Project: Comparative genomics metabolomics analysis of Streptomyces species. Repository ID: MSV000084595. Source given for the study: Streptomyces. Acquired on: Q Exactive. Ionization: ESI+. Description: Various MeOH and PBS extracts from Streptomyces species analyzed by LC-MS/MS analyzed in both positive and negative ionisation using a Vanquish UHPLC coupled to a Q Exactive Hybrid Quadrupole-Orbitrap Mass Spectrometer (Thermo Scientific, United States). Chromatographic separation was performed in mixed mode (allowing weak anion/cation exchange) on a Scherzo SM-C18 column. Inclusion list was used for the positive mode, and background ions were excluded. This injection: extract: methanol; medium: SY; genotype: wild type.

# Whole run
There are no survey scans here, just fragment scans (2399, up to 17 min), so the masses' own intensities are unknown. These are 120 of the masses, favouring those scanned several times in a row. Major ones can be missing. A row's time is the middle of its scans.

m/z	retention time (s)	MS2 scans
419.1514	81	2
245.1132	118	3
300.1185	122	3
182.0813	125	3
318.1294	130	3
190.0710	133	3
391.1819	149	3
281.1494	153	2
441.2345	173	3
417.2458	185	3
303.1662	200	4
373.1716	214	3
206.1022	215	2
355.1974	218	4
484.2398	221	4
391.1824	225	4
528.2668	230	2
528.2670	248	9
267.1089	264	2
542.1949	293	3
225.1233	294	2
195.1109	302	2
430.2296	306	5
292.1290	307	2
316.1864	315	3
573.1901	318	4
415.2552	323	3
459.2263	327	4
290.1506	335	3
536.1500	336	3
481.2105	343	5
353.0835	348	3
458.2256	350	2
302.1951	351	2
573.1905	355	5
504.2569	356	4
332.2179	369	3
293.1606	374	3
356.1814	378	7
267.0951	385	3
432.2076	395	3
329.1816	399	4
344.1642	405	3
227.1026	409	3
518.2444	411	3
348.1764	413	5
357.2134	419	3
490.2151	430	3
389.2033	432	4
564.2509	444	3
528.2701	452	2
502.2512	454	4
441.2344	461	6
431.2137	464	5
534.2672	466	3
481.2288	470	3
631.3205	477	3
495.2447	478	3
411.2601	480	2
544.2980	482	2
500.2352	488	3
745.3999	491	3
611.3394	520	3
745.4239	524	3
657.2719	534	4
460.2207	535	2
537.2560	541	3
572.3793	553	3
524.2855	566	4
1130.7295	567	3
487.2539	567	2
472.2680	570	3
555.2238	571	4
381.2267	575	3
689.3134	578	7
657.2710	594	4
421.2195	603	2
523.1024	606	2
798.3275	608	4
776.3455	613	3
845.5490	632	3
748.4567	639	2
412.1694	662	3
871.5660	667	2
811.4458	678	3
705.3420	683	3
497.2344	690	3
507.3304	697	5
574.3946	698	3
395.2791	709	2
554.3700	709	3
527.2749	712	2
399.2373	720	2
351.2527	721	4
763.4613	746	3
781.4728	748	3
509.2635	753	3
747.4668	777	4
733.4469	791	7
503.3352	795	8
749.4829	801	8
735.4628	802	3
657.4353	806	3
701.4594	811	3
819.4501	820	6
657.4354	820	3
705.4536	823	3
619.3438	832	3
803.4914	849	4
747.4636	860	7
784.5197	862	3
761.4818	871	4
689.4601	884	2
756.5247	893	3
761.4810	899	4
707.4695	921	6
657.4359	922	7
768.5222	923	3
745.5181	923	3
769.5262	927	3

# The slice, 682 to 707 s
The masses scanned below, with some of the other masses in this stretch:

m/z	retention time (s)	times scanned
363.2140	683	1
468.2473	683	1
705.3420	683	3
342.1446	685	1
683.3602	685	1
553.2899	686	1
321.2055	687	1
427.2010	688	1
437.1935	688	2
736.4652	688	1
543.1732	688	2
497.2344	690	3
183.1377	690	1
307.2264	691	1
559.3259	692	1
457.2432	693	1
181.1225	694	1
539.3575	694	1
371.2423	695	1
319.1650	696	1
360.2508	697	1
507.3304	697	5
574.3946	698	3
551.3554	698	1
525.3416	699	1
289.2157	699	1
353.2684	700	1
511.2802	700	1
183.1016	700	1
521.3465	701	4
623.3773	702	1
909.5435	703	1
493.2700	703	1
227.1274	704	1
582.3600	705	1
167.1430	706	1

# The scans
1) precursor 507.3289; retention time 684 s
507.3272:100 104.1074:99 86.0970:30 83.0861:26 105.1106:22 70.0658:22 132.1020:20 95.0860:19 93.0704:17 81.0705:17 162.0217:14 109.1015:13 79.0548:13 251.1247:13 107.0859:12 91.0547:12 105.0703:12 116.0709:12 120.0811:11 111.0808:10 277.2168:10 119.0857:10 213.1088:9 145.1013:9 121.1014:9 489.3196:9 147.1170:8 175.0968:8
By mass alone: 147.1170 C11H15+, 145.1013 C11H13+, 132.1020 C6H14NO2+, 121.1014 C9H13+, 120.0811 C8H10N+, 119.0857 C9H11+, 116.0709 C5H10NO2+, 111.0808 C7H11O+, 109.1015 C8H13+, 107.0859 C8H11+, 105.0703 C8H9+, 104.1074 C5H14NO+, 95.0860 C7H11+, 93.0704 C7H9+, 91.0547 C7H7+, 86.0970 C5H12N+, 83.0861 C6H11+, 81.0705 C6H9+, 79.0548 C6H7+. Ranked ion formulas (unconfirmed): C24H47N2O9+ 0.15. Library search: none.

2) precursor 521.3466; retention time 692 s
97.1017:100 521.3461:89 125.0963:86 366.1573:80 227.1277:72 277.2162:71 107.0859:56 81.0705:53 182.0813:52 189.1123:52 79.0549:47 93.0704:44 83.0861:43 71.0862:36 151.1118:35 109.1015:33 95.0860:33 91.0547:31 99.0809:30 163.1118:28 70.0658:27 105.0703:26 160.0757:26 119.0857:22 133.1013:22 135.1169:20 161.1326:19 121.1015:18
By mass alone: 163.1118 C11H15O+, 161.1326 C12H17+, 160.0757 C10H10NO+, 151.1118 C10H15O+, 135.1169 C10H15+, 133.1013 C10H13+, 125.0963 C8H13O+, 121.1015 C9H13+, 119.0857 C9H11+, 109.1015 C8H13+, 107.0859 C8H11+, 105.0703 C8H9+, 99.0809 C6H11O+, 97.1017 C7H13+, 95.0860 C7H11+, 93.0704 C7H9+, 91.0547 C7H7+, 83.0861 C6H11+. Formula: undetermined. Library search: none.

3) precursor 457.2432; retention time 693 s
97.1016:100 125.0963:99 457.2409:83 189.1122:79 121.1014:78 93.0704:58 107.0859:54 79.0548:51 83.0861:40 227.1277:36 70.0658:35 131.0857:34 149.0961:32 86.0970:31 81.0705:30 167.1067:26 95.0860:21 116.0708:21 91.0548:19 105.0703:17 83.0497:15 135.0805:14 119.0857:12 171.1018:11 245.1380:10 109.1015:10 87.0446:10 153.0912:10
By mass alone: 171.1018 C9H15O3+, 153.0912 C9H13O2+, 149.0961 C10H13O+, 135.0805 C9H11O+, 131.0857 C10H11+, 125.0963 C8H13O+, 121.1014 C9H13+, 119.0857 C9H11+, 116.0708 C5H10NO2+, 109.1015 C8H13+, 107.0859 C8H11+, 105.0703 C8H9+, 97.1016 C7H13+, 95.0860 C7H11+, 93.0704 C7H9+, 91.0548 C7H7+, 87.0446 C4H7O2+, 86.0970 C5H12N+, 83.0861 C6H11+, 83.0497 C5H7O+, 81.0705 C6H9+, 79.0548 C6H7+. Formula: undetermined. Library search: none.

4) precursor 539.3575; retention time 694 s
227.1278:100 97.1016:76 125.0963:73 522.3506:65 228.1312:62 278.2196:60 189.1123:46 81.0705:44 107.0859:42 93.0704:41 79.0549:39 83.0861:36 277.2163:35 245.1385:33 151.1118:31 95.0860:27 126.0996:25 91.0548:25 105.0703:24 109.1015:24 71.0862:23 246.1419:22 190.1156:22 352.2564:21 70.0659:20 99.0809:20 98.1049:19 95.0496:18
By mass alone: 151.1118 C10H15O+, 125.0963 C8H13O+, 109.1015 C8H13+, 107.0859 C8H11+, 105.0703 C8H9+, 99.0809 C6H11O+, 97.1016 C7H13+, 95.0860 C7H11+, 95.0496 C6H7O+, 93.0704 C7H9+, 91.0548 C7H7+, 83.0861 C6H11+, 81.0705 C6H9+. Formula: undetermined. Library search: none.

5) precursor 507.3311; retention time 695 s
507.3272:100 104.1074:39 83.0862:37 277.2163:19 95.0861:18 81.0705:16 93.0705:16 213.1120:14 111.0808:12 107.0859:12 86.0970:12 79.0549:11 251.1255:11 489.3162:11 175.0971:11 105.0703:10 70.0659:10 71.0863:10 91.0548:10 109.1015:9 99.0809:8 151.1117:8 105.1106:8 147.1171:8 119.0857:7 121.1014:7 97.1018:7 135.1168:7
By mass alone: 151.1117 C10H15O+, 147.1171 C11H15+, 135.1168 C10H15+, 121.1014 C9H13+, 119.0857 C9H11+, 111.0808 C7H11O+, 109.1015 C8H13+, 107.0859 C8H11+, 105.0703 C8H9+, 104.1074 C5H14NO+, 99.0809 C6H11O+, 97.1018 C7H13+, 95.0861 C7H11+, 93.0705 C7H9+, 91.0548 C7H7+, 86.0970 C5H12N+, 83.0862 C6H11+. Formula: undetermined. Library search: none.

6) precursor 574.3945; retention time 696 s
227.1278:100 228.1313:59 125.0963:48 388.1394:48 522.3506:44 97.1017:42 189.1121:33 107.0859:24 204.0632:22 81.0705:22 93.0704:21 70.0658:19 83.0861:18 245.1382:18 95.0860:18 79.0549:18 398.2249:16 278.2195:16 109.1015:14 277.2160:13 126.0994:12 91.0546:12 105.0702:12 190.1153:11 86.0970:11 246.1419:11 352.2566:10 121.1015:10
By mass alone: 125.0963 C8H13O+, 121.1015 C9H13+, 109.1015 C8H13+, 107.0859 C8H11+, 105.0702 C8H9+, 97.1017 C7H13+, 95.0860 C7H11+, 93.0704 C7H9+, 91.0546 C7H7+, 86.0970 C5H12N+, 83.0861 C6H11+, 81.0705 C6H9+. Formula: undetermined. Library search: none.

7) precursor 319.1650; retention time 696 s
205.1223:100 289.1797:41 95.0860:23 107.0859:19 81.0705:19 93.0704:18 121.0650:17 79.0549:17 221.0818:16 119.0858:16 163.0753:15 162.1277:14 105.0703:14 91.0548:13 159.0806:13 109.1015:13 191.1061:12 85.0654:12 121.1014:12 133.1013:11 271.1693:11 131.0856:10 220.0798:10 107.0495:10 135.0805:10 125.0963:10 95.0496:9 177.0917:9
Ion formula probably C17H23N2O4+. This spectrum alone may not be enough to confirm it. Estimated probability 0.69.
Fragment ions:
  79.0549 = C6H7+
  81.0705 = C6H9+
  85.0654 = C5H9O+
  91.0548 = C7H7+
  93.0704 = C7H9+
  95.0496 = C6H7O+
  95.0860 = C7H11+
  105.0703 = C8H9+
  107.0495 = C7H7O+
  107.0859 = C8H11+
  109.1015 = C8H13+
  119.0858 = C9H11+
  121.0650 = C8H9O+
  121.1014 = C9H13+
  125.0963 = C8H13O+
  131.0856 = C10H11+
  133.1013 = C10H13+
  135.0805 = C9H11O+
  159.0806 = C11H11O+
  162.1277 = C11H16N+
  163.0753 = C10H11O2+
  177.0917 = C11H13O2+
  191.1061 = C12H15O2+
  205.1223 = C13H17O2+
  221.0818 = C12H13O4+ loss of C5H10N2

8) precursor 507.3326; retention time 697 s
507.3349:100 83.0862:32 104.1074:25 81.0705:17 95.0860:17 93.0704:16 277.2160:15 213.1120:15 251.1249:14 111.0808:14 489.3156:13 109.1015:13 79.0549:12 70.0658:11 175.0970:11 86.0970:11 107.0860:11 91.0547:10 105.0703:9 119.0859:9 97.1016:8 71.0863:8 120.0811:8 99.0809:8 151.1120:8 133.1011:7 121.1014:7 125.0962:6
By mass alone: 151.1120 C10H15O+, 133.1011 C10H13+, 125.0962 C8H13O+, 121.1014 C9H13+, 120.0811 C8H10N+, 119.0859 C9H11+, 111.0808 C7H11O+, 109.1015 C8H13+, 107.0860 C8H11+, 105.0703 C8H9+, 104.1074 C5H14NO+, 99.0809 C6H11O+, 97.1016 C7H13+, 95.0860 C7H11+, 93.0704 C7H9+, 91.0547 C7H7+, 86.0970 C5H12N+, 83.0862 C6H11+. Formula: undetermined. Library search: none.

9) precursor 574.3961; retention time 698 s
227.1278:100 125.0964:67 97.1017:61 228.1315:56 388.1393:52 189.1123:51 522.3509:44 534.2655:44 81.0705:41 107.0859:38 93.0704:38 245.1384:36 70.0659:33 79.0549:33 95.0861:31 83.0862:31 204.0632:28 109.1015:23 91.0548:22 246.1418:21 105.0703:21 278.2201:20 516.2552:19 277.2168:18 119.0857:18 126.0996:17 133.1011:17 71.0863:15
By mass alone: 133.1011 C10H13+, 125.0964 C8H13O+, 119.0857 C9H11+, 109.1015 C8H13+, 107.0859 C8H11+, 105.0703 C8H9+, 97.1017 C7H13+, 95.0861 C7H11+, 93.0704 C7H9+, 91.0548 C7H7+. Formula: undetermined. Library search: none.

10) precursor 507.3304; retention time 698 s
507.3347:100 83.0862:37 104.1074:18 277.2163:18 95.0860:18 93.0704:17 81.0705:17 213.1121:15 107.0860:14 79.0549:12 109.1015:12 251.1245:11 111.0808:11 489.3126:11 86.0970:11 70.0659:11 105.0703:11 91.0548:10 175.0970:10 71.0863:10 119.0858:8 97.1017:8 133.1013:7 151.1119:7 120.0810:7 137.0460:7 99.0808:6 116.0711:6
By mass alone: 151.1119 C10H15O+, 137.0460 C5H5N4O+, 133.1013 C10H13+, 120.0810 C8H10N+, 119.0858 C9H11+, 116.0711 C5H10NO2+, 111.0808 C7H11O+, 109.1015 C8H13+, 107.0860 C8H11+, 105.0703 C8H9+, 104.1074 C5H14NO+, 99.0808 C6H11O+, 97.1017 C7H13+, 95.0860 C7H11+, 93.0704 C7H9+, 91.0548 C7H7+, 86.0970 C5H12N+, 83.0862 C6H11+, 81.0705 C6H9+. Formula: undetermined. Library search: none.

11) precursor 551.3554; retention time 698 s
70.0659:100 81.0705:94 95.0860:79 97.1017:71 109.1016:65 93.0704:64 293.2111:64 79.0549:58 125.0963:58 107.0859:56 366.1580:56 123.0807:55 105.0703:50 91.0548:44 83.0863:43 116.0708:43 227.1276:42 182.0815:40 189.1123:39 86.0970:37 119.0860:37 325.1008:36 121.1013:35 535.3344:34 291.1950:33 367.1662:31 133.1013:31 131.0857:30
By mass alone: 133.1013 C10H13+, 131.0857 C10H11+, 125.0963 C8H13O+, 123.0807 C8H11O+, 121.1013 C9H13+, 119.0860 C9H11+, 116.0708 C5H10NO2+, 109.1016 C8H13+, 107.0859 C8H11+, 105.0703 C8H9+, 97.1017 C7H13+, 95.0860 C7H11+, 93.0704 C7H9+, 91.0548 C7H7+, 86.0970 C5H12N+. Formula: undetermined. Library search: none.

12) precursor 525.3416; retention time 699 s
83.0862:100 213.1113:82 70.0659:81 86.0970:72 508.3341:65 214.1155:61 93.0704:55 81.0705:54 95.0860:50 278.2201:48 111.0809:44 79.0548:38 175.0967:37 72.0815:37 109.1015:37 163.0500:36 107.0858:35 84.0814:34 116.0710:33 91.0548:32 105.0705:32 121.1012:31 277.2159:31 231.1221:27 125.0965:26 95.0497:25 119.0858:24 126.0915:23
By mass alone: 163.0500 C8H7N2O2+, 126.0915 C7H12NO+, 125.0965 C8H13O+, 121.1012 C9H13+, 119.0858 C9H11+, 116.0710 C5H10NO2+, 111.0809 C7H11O+, 109.1015 C8H13+, 107.0858 C8H11+, 105.0705 C8H9+, 95.0860 C7H11+, 95.0497 C6H7O+, 93.0704 C7H9+, 91.0548 C7H7+, 86.0970 C5H12N+, 84.0814 C5H10N+, 79.0548 C6H7+. Formula: undetermined. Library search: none.

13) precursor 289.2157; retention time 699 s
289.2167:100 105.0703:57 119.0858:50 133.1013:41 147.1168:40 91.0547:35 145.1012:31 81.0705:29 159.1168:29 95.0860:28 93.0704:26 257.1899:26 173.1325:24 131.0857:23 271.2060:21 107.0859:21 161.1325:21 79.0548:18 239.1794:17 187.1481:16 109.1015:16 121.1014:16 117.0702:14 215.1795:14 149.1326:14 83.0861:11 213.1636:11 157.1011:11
The ion is C19H29O2+. Estimated probability 1.00.
Fragment ions:
  79.0548 = C6H7+
  81.0705 = C6H9+
  83.0861 = C6H11+
  91.0547 = C7H7+
  93.0704 = C7H9+
  95.0860 = C7H11+
  105.0703 = C8H9+
  107.0859 = C8H11+
  109.1015 = C8H13+
  117.0702 = C9H9+
  119.0858 = C9H11+
  121.1014 = C9H13+
  131.0857 = C10H11+
  133.1013 = C10H13+
  145.1012 = C11H13+
  147.1168 = C11H15+
  149.1326 = C11H17+
  157.1011 = C12H13+
  159.1168 = C12H15+
  161.1325 = C12H17+
  173.1325 = C13H17+
  187.1481 = C14H19+
  213.1636 = C16H21+ loss of C3H8O2
  215.1795 = C16H23+ loss of C3H6O2
  239.1794 = C18H23+
  257.1899 = C18H25O+ loss of CH4O
  271.2060 = C19H27O+ loss of H2O
  289.2167 = precursor

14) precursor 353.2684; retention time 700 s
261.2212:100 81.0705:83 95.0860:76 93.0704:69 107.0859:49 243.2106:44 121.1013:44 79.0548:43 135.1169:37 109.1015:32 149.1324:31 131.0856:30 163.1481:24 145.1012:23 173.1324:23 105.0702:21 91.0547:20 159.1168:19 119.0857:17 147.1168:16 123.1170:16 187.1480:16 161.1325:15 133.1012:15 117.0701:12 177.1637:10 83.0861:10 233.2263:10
[M+H]+ of MG 18:3, C21H36O4. Estimated probability 0.93.
Fragment ions:
  79.0548 = C6H7+
  81.0705 = C6H9+
  83.0861 = C6H11+
  91.0547 = C7H7+
  93.0704 = C7H9+
  95.0860 = C7H11+
  105.0702 = C8H9+
  107.0859 = C8H11+
  109.1015 = C8H13+
  117.0701 = C9H9+
  119.0857 = C9H11+
  121.1013 = C9H13+
  123.1170 = C9H15+
  131.0856 = C10H11+
  133.1012 = C10H13+
  135.1169 = C10H15+
  145.1012 = C11H13+
  147.1168 = C11H15+
  149.1324 = C11H17+
  159.1168 = C12H15+
  161.1325 = C12H17+
  163.1481 = C12H19+
  173.1324 = C13H17+
  177.1637 = C13H21+
  187.1480 = C14H19+
  233.2263 = C17H29+
  243.2106 = C18H27+
  261.2212 = C18H29O+ loss of C3H8O3

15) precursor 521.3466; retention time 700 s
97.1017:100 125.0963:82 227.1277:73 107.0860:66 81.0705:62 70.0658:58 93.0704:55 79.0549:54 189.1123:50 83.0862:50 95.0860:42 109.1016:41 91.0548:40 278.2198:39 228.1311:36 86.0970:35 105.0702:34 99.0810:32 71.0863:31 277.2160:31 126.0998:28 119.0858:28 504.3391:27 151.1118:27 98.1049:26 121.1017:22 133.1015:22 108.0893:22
By mass alone: 151.1118 C10H15O+, 133.1015 C10H13+, 125.0963 C8H13O+, 121.1017 C9H13+, 119.0858 C9H11+, 109.1016 C8H13+, 107.0860 C8H11+, 105.0702 C8H9+, 99.0810 C6H11O+, 97.1017 C7H13+, 95.0860 C7H11+, 93.0704 C7H9+, 91.0548 C7H7+, 86.0970 C5H12N+, 83.0862 C6H11+. Formula: undetermined. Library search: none.

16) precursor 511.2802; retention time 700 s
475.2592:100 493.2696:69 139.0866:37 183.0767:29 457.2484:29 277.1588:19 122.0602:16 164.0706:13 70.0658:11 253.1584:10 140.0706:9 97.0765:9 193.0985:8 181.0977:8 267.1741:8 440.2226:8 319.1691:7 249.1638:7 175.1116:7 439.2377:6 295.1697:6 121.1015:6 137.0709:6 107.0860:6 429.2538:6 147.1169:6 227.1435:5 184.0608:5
The ion is C29H39N2O6+. Estimated probability 1.00.
Fragment ions:
  70.0658 = C4H8N+
  97.0765 = C5H9N2+
  107.0860 = C8H11+
  121.1015 = C9H13+
  122.0602 = C7H8NO+
  137.0709 = C7H9N2O+
  139.0866 = C7H11N2O+
  140.0706 = C7H10NO2+
  147.1169 = C11H15+
  164.0706 = C9H10NO2+
  175.1116 = C12H15O+
  181.0977 = C9H13N2O2+
  183.0767 = C8H11N2O3+
  184.0608 = C8H10NO4+
  193.0985 = C10H13N2O2+
  227.1435 = C16H19O+
  249.1638 = C19H21+
  253.1584 = C18H21O+
  267.1741 = C19H23O+
  277.1588 = C20H21O+
  295.1697 = C20H23O2+
  319.1691 = C22H23O2+
  429.2538 = C28H33N2O2+
  439.2377 = C29H31N2O2+
  440.2226 = C29H30NO3+
  457.2484 = C29H33N2O3+ loss of 3 H2O
  475.2592 = C29H35N2O4+ loss of 2 H2O
  493.2696 = C29H37N2O5+ loss of H2O

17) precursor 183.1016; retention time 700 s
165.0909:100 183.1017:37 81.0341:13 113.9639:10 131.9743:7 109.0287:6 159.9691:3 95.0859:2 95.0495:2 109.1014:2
Ion C10H15O3+, likely [M+H]+ of C10H14O3; structure open. Estimated probability 0.97.
Fragment ions:
  81.0341 = C5H5O+
  109.0287 = C6H5O2+ loss of C4H10O
  165.0909 = C10H13O2+ loss of H2O
  183.1017 = precursor

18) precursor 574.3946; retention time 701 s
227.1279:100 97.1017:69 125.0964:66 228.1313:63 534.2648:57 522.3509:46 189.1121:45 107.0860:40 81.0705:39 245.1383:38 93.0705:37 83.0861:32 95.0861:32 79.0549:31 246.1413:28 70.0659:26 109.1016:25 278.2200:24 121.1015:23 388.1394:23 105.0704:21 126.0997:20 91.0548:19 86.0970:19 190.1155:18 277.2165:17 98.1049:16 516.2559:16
Ranked ion formulas (unconfirmed): C30H56NO9+ 0.61. Assuming C30H56NO9+: peaks explained: 277.2165 C18H29O2+, 245.1383 C12H21O5+, 227.1279 C12H19O4+, 189.1121 C9H17O4+, 125.0964 C8H13O+, 121.1015 C9H13+, 109.1016 C8H13+, 107.0860 C8H11+, 105.0704 C8H9+, 97.1017 C7H13+, 95.0861 C7H11+, 93.0705 C7H9+, 91.0548 C7H7+, 86.0970 C5H12N+, 83.0861 C6H11+, 81.0705 C6H9+, 79.0549 C6H7+, 70.0659 C4H8N+. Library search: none.

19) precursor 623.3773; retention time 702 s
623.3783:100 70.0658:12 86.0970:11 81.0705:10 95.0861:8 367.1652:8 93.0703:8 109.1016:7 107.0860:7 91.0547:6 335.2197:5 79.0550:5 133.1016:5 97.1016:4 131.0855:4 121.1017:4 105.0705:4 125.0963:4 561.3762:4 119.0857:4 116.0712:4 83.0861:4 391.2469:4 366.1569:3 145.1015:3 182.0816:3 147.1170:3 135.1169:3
By mass alone: 147.1170 C11H15+, 145.1015 C11H13+, 135.1169 C10H15+, 133.1016 C10H13+, 131.0855 C10H11+, 125.0963 C8H13O+, 121.1017 C9H13+, 119.0857 C9H11+, 116.0712 C5H10NO2+, 109.1016 C8H13+, 107.0860 C8H11+, 105.0705 C8H9+, 97.1016 C7H13+, 95.0861 C7H11+, 93.0703 C7H9+, 91.0547 C7H7+, 86.0970 C5H12N+, 83.0861 C6H11+, 81.0705 C6H9+. Formula: undetermined. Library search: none.

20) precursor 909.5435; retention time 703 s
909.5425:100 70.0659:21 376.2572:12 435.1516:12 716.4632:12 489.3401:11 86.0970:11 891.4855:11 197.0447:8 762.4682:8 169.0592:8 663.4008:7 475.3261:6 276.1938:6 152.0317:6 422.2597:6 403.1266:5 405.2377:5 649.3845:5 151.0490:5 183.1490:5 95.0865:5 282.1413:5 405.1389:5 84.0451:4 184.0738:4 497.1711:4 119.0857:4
By mass alone: 119.0857 C9H11+, 86.0970 C5H12N+. Formula: undetermined. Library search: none.

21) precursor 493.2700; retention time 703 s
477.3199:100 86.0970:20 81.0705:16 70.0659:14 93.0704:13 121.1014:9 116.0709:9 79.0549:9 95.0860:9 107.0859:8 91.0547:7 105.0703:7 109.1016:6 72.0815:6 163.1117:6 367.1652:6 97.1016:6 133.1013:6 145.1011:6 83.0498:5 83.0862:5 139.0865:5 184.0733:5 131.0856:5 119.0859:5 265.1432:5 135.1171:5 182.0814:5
The ion is C29H37N2O5+. A better scan would help confirm this. Some main peaks are unassigned, so the spectrum may be mixed.

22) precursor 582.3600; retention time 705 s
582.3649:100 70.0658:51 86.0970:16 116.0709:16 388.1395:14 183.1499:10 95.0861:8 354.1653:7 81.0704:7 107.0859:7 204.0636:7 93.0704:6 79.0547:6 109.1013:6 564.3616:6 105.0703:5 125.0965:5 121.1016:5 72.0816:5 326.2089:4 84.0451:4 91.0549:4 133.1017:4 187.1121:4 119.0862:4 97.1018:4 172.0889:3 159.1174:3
By mass alone: 159.1174 C12H15+, 133.1017 C10H13+, 125.0965 C8H13O+, 121.1016 C9H13+, 119.0862 C9H11+, 116.0709 C5H10NO2+, 109.1013 C8H13+, 107.0859 C8H11+, 105.0703 C8H9+, 97.1018 C7H13+, 95.0861 C7H11+, 93.0704 C7H9+, 91.0549 C7H7+, 86.0970 C5H12N+, 81.0704 C6H9+, 79.0547 C6H7+. Formula: undetermined. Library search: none.

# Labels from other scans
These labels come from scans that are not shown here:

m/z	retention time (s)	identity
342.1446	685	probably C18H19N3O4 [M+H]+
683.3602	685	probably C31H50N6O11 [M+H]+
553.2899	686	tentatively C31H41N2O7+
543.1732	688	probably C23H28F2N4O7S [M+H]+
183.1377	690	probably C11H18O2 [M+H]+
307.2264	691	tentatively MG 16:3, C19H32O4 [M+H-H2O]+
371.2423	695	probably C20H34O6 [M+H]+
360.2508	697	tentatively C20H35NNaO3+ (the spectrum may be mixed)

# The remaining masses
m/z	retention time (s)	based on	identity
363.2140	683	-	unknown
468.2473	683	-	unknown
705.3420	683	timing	probably [M+Na]+ of the molecule that gives 683.3602 (C31H50N6O11)
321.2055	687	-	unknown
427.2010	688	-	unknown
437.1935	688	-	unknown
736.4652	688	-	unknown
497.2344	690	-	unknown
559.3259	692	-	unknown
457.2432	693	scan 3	unknown
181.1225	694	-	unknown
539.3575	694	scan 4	unknown
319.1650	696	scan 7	tentatively C17H23N2O4+
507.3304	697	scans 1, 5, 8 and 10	unknown
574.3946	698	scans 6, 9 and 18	unknown
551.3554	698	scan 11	unknown
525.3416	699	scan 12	unknown
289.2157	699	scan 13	C19H29O2+
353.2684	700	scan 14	MG 18:3, C21H36O4 [M+H]+
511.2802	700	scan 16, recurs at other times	C29H39N2O6+ (perhaps background, or a peak's tail)
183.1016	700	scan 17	probably C10H14O3 [M+H]+
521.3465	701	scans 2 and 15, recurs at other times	unknown (perhaps background, or a peak's tail)
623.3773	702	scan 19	unknown
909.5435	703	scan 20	unknown
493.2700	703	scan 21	probably C29H37N2O5+ (the spectrum may be mixed)
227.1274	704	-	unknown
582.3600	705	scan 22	unknown
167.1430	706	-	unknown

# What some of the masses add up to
- At 685 s, 2 masses probably come from one molecule, C31H50N6O11: 683.3602 [M+H]+ and 705.3420 [M+Na]+.